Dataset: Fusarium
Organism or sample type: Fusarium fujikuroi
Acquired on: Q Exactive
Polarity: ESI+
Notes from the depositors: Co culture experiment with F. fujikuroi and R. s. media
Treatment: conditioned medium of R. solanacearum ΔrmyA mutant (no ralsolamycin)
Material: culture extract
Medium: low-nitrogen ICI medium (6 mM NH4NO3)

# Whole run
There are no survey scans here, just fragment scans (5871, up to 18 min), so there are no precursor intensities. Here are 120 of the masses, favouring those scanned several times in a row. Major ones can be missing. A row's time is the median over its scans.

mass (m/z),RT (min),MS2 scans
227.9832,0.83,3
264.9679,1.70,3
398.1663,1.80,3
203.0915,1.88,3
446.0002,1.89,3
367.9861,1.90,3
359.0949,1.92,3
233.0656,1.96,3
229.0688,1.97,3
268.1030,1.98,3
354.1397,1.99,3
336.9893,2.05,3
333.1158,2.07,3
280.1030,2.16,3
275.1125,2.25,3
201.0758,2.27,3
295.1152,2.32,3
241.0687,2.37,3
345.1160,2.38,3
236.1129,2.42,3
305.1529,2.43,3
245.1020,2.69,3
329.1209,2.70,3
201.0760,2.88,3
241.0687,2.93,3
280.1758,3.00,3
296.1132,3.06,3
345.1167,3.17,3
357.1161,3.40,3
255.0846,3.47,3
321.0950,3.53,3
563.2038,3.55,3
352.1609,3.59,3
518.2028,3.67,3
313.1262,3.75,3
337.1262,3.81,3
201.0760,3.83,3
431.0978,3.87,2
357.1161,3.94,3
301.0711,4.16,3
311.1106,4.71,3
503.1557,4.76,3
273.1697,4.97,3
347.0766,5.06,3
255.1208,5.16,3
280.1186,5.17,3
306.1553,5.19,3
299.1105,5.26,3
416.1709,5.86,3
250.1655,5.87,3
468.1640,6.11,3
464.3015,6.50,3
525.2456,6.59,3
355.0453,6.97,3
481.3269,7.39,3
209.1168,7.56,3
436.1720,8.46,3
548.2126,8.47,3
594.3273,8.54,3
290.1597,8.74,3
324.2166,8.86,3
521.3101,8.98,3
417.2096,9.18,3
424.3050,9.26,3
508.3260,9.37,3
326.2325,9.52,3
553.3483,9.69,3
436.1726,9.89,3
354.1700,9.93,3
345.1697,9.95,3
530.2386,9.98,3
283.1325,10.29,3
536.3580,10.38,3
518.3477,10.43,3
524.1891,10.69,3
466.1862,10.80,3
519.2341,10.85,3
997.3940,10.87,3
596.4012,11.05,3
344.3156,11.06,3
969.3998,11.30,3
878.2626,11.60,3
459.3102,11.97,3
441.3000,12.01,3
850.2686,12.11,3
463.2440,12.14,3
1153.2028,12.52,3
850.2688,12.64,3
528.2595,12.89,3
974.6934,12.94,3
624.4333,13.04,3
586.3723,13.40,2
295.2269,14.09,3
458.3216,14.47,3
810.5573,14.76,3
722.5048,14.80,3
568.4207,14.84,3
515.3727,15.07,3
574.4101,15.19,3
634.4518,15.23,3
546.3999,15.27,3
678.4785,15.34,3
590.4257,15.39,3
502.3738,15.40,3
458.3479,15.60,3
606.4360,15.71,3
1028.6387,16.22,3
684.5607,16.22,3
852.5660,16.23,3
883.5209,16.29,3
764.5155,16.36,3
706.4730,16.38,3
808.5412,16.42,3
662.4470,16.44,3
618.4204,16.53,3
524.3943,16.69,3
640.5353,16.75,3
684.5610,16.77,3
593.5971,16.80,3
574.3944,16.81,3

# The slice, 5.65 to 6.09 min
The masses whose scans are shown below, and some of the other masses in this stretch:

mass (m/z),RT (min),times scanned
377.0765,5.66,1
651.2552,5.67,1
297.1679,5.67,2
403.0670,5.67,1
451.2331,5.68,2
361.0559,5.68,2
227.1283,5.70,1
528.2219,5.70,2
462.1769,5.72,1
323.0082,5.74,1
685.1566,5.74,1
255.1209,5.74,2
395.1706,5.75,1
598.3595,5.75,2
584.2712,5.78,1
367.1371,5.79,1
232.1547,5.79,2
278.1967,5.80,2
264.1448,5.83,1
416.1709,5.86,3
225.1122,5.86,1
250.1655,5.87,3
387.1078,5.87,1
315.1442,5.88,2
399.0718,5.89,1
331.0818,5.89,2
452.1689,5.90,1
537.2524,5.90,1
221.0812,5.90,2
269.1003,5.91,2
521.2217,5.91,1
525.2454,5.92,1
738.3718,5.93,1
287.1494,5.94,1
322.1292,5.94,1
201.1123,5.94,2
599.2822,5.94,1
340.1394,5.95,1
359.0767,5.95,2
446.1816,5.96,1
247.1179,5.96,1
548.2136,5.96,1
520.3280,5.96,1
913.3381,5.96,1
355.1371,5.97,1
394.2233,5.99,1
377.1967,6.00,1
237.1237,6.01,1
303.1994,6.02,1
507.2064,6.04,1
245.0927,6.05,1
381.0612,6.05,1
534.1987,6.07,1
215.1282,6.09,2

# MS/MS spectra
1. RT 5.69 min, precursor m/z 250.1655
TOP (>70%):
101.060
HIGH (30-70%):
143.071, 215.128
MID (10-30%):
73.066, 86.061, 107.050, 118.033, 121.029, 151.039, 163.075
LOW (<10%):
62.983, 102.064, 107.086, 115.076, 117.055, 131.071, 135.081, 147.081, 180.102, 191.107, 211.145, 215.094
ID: Tentative composition C11H24NO5+.
Peaks:
215.128 C11H19O4+
180.102 C10H14NO2+
147.081 C10H11O+
135.081 C9H11O+
131.071 C6H11O3+
121.029 C7H5O2+
117.055 C5H9O3+
115.076 C6H11O2+
107.086 C8H11+
107.050 C7H7O+
101.060 C5H9O2+
86.061 C4H8NO+
73.066 C4H9O+

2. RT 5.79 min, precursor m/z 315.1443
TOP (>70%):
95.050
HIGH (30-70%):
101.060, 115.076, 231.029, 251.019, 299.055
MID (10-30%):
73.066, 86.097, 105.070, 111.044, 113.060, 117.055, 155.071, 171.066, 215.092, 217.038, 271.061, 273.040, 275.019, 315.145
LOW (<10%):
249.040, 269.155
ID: By mass alone: 155.071 C8H11O3+, 117.055 C5H9O3+, 115.076 C6H11O2+, 113.060 C6H9O2+, 111.044 C6H7O2+, 105.070 C8H9+, 101.060 C5H9O2+, 95.050 C6H7O+, 86.097 C5H12N+, 73.066 C4H9O+. No formula scored well. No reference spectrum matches.

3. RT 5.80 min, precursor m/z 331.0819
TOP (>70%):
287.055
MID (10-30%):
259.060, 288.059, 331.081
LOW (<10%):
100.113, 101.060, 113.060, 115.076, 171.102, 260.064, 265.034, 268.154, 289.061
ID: Tentative formulas, best first: C17H15O7+ 0.90. If right, neutral C17H14O7, [M+H]+. Under C17H15O7+: fragment formulas: 287.055 C15H11O6+, 259.060 C14H11O5+. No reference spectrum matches.

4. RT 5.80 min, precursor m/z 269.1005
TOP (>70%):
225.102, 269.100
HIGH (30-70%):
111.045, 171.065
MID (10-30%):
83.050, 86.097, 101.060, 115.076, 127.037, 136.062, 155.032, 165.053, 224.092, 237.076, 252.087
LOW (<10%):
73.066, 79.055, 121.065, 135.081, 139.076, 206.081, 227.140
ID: Precursor loses CH4O to 237.076. By mass alone: 136.062 C5H6N5+, 135.081 C9H11O+, 115.076 C6H11O2+, 111.045 C6H7O2+, 101.060 C5H9O2+, 86.097 C5H12N+, 83.050 C5H7O+, 79.055 C6H7+, 73.066 C4H9O+. No formula scored well. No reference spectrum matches.

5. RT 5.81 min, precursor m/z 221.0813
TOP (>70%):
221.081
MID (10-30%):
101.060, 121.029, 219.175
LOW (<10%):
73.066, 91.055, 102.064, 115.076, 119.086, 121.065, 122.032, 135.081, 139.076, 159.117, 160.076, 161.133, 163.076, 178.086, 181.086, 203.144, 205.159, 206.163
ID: Ion C12H13O4+, likely [M+H]+ of C12H12O4; structure open. A better scan would help confirm this.
Peaks:
221.081 precursor
163.076 C10H11O2+
139.076 C8H11O2+
135.081 C9H11O+
121.065 C8H9O+
121.029 C7H5O2+
119.086 C9H11+
101.060 C5H9O2+
91.055 C7H7+
73.066 C4H9O+

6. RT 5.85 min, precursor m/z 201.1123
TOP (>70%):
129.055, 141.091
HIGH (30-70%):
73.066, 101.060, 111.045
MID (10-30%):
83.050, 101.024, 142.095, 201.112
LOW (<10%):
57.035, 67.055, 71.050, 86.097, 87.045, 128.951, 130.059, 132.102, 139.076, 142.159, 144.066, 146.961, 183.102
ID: The ion is C10H17O4+.
Peaks:
201.112 precursor
183.102 C10H15O3+
141.091 C8H13O2+
139.076 C8H11O2+
129.055 C6H9O3+
111.045 C6H7O2+
101.060 C5H9O2+
101.024 C4H5O3+
83.050 C5H7O+
73.066 C4H9O+
71.050 C4H7O+
57.035 C3H5O+

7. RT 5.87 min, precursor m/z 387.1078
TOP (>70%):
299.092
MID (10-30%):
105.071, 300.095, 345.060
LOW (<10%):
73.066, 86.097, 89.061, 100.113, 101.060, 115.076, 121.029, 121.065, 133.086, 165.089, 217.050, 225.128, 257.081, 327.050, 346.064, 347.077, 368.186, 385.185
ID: Tentative composition C20H19O8+. This spectrum alone may not be enough to confirm it.
Possible structures for C20H18O8 [M+H]+ (probability):
0.17 DCA-CC, COc1cc(C2Oc3c(OC)cc(C=CC(=O)O)cc3C2C(=O)O)ccc1O
0.05 COc1cc(C=C(C(=O)O)C(=Cc2ccc(O)c(OC)c2)C(=O)O)ccc1O
0.04 8,5'-Diferulic acid, COc1cc(C=C(C(=O)O)c2cc(C=CC(=O)O)cc(OC)c2O)ccc1O
0.04 COc1cc(C=C(C(=O)O)c2c(C=CC(=O)O)ccc(OC)c2O)ccc1O
0.70 none of these
Peaks:
347.077 C17H15O8+
345.060 C17H13O8+
299.092 C17H15O5+
257.081 C15H13O4+
217.050 C12H9O4+
121.065 C8H9O+
105.071 C8H9+
101.060 C5H9O2+
89.061 C4H9O2+
73.066 C4H9O+

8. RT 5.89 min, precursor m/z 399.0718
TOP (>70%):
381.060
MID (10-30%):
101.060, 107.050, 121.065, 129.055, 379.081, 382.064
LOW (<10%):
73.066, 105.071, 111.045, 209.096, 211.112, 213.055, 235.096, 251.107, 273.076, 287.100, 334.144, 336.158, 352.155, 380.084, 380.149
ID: By mass alone: 129.055 C6H9O3+, 121.065 C8H9O+, 111.045 C6H7O2+, 107.050 C7H7O+, 105.071 C8H9+, 101.060 C5H9O2+, 73.066 C4H9O+. No formula scored well. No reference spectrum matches.

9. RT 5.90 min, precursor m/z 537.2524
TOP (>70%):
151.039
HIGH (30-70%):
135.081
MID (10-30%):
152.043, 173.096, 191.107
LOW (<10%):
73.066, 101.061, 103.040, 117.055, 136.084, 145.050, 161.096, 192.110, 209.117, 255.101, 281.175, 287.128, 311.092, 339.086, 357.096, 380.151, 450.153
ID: By mass alone: 135.081 C9H11O+, 73.066 C4H9O+. No formula scored well. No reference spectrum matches.

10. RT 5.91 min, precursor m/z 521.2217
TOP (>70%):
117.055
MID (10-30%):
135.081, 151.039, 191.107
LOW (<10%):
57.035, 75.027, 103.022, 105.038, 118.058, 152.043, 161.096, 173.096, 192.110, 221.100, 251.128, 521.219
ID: By mass alone: 135.081 C9H11O+, 117.055 C5H9O3+. No formula scored well. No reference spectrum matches.

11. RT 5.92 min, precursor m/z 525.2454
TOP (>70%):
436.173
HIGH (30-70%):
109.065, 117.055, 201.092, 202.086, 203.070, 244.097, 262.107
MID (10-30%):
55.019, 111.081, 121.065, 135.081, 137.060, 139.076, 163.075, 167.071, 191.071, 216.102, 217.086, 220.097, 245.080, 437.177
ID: By mass alone: 121.065 C8H9O+, 117.055 C5H9O3+, 111.081 C7H11O+, 109.065 C7H9O+. No formula scored well. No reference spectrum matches.

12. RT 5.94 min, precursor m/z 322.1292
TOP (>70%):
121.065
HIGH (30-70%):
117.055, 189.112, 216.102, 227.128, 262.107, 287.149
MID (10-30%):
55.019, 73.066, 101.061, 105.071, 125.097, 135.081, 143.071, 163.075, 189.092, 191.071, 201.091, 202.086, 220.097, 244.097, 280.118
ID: Tentative composition C16H20NO6+. This spectrum alone may not be enough to confirm it.
Peaks:
280.118 C14H18NO5+
262.107 C14H16NO4+
244.097 C14H14NO3+
220.097 C12H14NO3+
216.102 C13H14NO2+
202.086 C12H12NO2+
201.091 C13H13O2+
191.071 C11H11O3+
189.092 C12H13O2+
163.075 C10H11O2+
143.071 C7H11O3+
135.081 C9H11O+
125.097 C8H13O+
121.065 C8H9O+
117.055 C5H9O3+
105.071 C8H9+
101.061 C5H9O2+
73.066 C4H9O+
55.019 C3H3O+

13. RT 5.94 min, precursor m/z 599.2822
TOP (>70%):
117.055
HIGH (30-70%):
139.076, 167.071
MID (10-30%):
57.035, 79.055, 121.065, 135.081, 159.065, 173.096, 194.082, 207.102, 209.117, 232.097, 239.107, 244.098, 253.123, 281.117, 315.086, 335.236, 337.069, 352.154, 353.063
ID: By mass alone: 121.065 C8H9O+, 117.055 C5H9O3+, 79.055 C6H7+. No formula scored well. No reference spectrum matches.

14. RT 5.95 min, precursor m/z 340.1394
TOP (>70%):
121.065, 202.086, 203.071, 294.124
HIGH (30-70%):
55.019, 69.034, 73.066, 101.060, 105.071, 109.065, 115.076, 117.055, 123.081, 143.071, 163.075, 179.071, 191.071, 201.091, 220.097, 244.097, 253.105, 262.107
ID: Likely calcium adduct ion: CaC13H27NO5Na+.

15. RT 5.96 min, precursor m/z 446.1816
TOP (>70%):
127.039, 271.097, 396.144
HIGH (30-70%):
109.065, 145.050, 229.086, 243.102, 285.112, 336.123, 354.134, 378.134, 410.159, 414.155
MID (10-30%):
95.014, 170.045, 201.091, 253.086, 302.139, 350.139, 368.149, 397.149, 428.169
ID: Tentative composition C23H28NO8+.
Peaks:
414.155 C22H24NO7+
396.144 C22H22NO6+
378.134 C22H20NO5+
368.149 C18H24O8+•
354.134 C20H20NO5+
350.139 C21H20NO4+
336.123 C20H18NO4+
302.139 C17H20NO4+
285.112 C17H17O4+
271.097 C16H15O4+
253.086 C16H13O3+
243.102 C15H15O3+
229.086 C14H13O3+
170.045 C7H8NO4+
145.050 C6H9O4+
127.039 C6H7O3+
109.065 C7H9O+
95.014 C5H3O2+

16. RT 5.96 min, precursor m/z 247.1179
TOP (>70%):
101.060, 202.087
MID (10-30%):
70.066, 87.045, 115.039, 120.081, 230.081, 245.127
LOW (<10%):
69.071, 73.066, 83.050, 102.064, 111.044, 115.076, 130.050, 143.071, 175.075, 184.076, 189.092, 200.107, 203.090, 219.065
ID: Precursor loses C6H10O4 to 101.060. By mass alone: 120.081 C8H10N+, 115.076 C6H11O2+, 115.039 C5H7O3+, 101.060 C5H9O2+, 87.045 C4H7O2+, 83.050 C5H7O+, 73.066 C4H9O+, 70.066 C4H8N+. Tentative formulas, best first: C12H15N4O2+ 0.10. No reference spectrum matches.

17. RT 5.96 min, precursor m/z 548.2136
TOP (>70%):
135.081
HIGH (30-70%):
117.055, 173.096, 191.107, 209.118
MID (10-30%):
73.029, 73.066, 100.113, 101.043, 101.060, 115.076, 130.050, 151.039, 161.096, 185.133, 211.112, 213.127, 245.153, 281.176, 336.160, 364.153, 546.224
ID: Tentative formulas, best first: C27H34NO11+ 0.52. Under C27H34NO11+: fragments: 336.160 C21H22NO3+, 281.176 C16H25O4+, 213.127 C15H17O+, 211.112 C15H15O+, 209.118 C12H17O3+, 191.107 C12H15O2+, 185.133 C14H17+, 173.096 C12H13O+, 161.096 C11H13O+, 151.039 C8H7O3+, 135.081 C9H11O+, 117.055 C5H9O3+, 115.076 C6H11O2+, 101.060 C5H9O2+, 73.066 C4H9O+, 73.029 C3H5O2+. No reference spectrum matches.

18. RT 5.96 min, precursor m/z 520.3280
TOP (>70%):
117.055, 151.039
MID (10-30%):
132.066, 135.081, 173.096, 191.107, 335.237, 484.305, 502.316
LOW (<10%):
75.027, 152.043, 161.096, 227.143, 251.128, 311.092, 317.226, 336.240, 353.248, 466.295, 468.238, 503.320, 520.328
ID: By mass alone: 135.081 C9H11O+, 132.066 C5H10NO3+, 117.055 C5H9O3+. No formula scored well. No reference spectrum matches.

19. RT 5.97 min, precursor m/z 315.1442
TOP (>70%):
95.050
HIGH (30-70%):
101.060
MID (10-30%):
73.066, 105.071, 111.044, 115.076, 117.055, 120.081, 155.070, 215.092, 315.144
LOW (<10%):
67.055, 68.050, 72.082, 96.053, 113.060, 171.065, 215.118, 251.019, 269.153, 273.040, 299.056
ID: Tentative formulas, best first: C15H23O7+ 0.81. If right, neutral C15H22O7, [M+H]+. Under C15H23O7+: assigned product ions: 215.092 C10H15O5+, 171.065 C8H11O4+, 155.070 C8H11O3+, 117.055 C5H9O3+, 115.076 C6H11O2+, 113.060 C6H9O2+, 111.044 C6H7O2+, 105.071 C8H9+, 101.060 C5H9O2+, 95.050 C6H7O+, 73.066 C4H9O+, 67.055 C5H7+. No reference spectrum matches.

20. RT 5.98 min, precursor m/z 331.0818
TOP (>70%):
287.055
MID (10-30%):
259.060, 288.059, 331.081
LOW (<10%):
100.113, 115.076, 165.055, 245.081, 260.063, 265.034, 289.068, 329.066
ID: Level 4: C17H15O7+.
Peaks:
331.081 precursor
287.055 C15H11O6+
259.060 C14H11O5+
245.081 C14H13O4+

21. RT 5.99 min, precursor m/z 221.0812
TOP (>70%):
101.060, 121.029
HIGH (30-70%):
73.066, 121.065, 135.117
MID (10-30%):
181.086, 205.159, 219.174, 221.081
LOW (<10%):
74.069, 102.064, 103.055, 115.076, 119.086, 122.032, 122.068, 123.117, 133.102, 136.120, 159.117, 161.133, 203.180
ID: Ion C12H13O4+, likely [M+H]+ of C12H12O4; structure open.
Peaks:
221.081 precursor
133.102 C10H13+
121.065 C8H9O+
121.029 C7H5O2+
119.086 C9H11+
101.060 C5H9O2+
73.066 C4H9O+

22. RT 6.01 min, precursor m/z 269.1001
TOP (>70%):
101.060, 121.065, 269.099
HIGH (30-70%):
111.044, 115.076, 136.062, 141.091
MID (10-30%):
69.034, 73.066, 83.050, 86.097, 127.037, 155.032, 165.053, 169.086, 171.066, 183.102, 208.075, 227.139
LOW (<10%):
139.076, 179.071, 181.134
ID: By mass alone: 136.062 C5H6N5+, 115.076 C6H11O2+, 111.044 C6H7O2+, 101.060 C5H9O2+, 86.097 C5H12N+, 83.050 C5H7O+, 73.066 C4H9O+, 69.034 C4H5O+. Tentative formulas, best first: C9H13N6O4+ 0.09. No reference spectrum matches.

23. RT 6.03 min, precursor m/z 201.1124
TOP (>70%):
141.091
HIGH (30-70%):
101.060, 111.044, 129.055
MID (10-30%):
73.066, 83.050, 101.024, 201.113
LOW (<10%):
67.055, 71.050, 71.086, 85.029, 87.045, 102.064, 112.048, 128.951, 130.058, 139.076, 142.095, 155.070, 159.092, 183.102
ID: The ion is C10H17O4+.
Peaks:
201.113 precursor
183.102 C10H15O3+
155.070 C8H11O3+
141.091 C8H13O2+
129.055 C6H9O3+
111.044 C6H7O2+
101.060 C5H9O2+
101.024 C4H5O3+
83.050 C5H7O+
73.066 C4H9O+
71.086 C5H11+
71.050 C4H7O+

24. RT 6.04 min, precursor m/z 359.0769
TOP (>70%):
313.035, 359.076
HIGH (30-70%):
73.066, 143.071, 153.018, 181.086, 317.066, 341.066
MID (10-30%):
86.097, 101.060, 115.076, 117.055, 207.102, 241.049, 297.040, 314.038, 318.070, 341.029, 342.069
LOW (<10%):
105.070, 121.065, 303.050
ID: Formula only (level 4): ion C18H15O8+; adduct uncertain.
Peaks:
359.076 precursor
341.066 C18H13O7+
317.066 C16H13O7+
313.035 C16H9O7+
297.040 C16H9O6+
153.018 C7H5O4+
121.065 C8H9O+
105.070 C8H9+

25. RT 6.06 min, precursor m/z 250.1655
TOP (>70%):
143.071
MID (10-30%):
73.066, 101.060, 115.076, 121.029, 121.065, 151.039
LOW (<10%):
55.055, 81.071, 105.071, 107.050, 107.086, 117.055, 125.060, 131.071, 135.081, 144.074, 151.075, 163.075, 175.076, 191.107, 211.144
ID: Tentative composition C11H24NO5+. Some main peaks are unassigned, so the spectrum may be mixed.

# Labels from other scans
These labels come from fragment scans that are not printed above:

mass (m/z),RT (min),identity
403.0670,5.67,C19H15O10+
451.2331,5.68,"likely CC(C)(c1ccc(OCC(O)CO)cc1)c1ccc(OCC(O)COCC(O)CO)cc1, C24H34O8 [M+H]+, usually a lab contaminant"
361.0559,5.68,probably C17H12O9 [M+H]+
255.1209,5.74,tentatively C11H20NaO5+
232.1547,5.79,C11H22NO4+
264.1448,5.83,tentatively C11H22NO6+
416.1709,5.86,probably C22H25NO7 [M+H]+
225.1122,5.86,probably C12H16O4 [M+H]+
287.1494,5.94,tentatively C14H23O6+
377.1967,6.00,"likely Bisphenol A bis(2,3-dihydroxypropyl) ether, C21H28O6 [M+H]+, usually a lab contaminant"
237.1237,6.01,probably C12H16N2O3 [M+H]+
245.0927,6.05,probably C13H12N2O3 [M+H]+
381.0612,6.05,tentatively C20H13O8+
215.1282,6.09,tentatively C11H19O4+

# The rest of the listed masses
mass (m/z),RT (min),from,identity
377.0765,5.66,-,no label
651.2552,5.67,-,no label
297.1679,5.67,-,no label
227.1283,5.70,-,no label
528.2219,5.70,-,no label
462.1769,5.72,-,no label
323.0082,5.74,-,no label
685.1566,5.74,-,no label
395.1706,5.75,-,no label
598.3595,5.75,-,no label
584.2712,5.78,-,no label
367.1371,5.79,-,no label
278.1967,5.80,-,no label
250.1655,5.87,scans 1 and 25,tentatively C11H24NO5+
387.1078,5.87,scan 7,tentatively C20H19O8+
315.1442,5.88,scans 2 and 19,no label
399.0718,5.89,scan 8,no label
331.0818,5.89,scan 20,C17H15O7+
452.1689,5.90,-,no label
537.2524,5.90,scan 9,no label
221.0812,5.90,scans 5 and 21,probably C12H12O4 [M+H]+
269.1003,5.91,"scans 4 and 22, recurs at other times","no label (perhaps background, or a peak's tail)"
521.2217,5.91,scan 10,no label
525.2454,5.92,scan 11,no label
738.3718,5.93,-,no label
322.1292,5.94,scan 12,tentatively C16H20NO6+
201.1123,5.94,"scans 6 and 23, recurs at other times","C10H17O4+ (perhaps background, or a peak's tail)"
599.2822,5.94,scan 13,no label
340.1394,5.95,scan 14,probably a calcium adduct ion
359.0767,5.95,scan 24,C18H15O8+
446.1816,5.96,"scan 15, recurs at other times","tentatively C23H28NO8+ (perhaps background, or a peak's tail)"
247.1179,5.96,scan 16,no label
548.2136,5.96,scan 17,no label
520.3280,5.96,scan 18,no label
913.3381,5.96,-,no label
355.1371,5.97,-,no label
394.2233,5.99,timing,"probably [M+NH4]+ of the molecule that gives 377.1967 (likely Bisphenol A bis(2,3-dihydroxypropyl) ether), usually a lab contaminant"
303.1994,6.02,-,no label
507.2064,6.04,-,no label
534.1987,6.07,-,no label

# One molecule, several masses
- At 6.00 min, 2 masses probably come from one molecule, likely Bisphenol A bis(2,3-dihydroxypropyl) ether (C21H28O6), usually a lab contaminant: 377.1967 [M+H]+ and 394.2233 [M+NH4]+.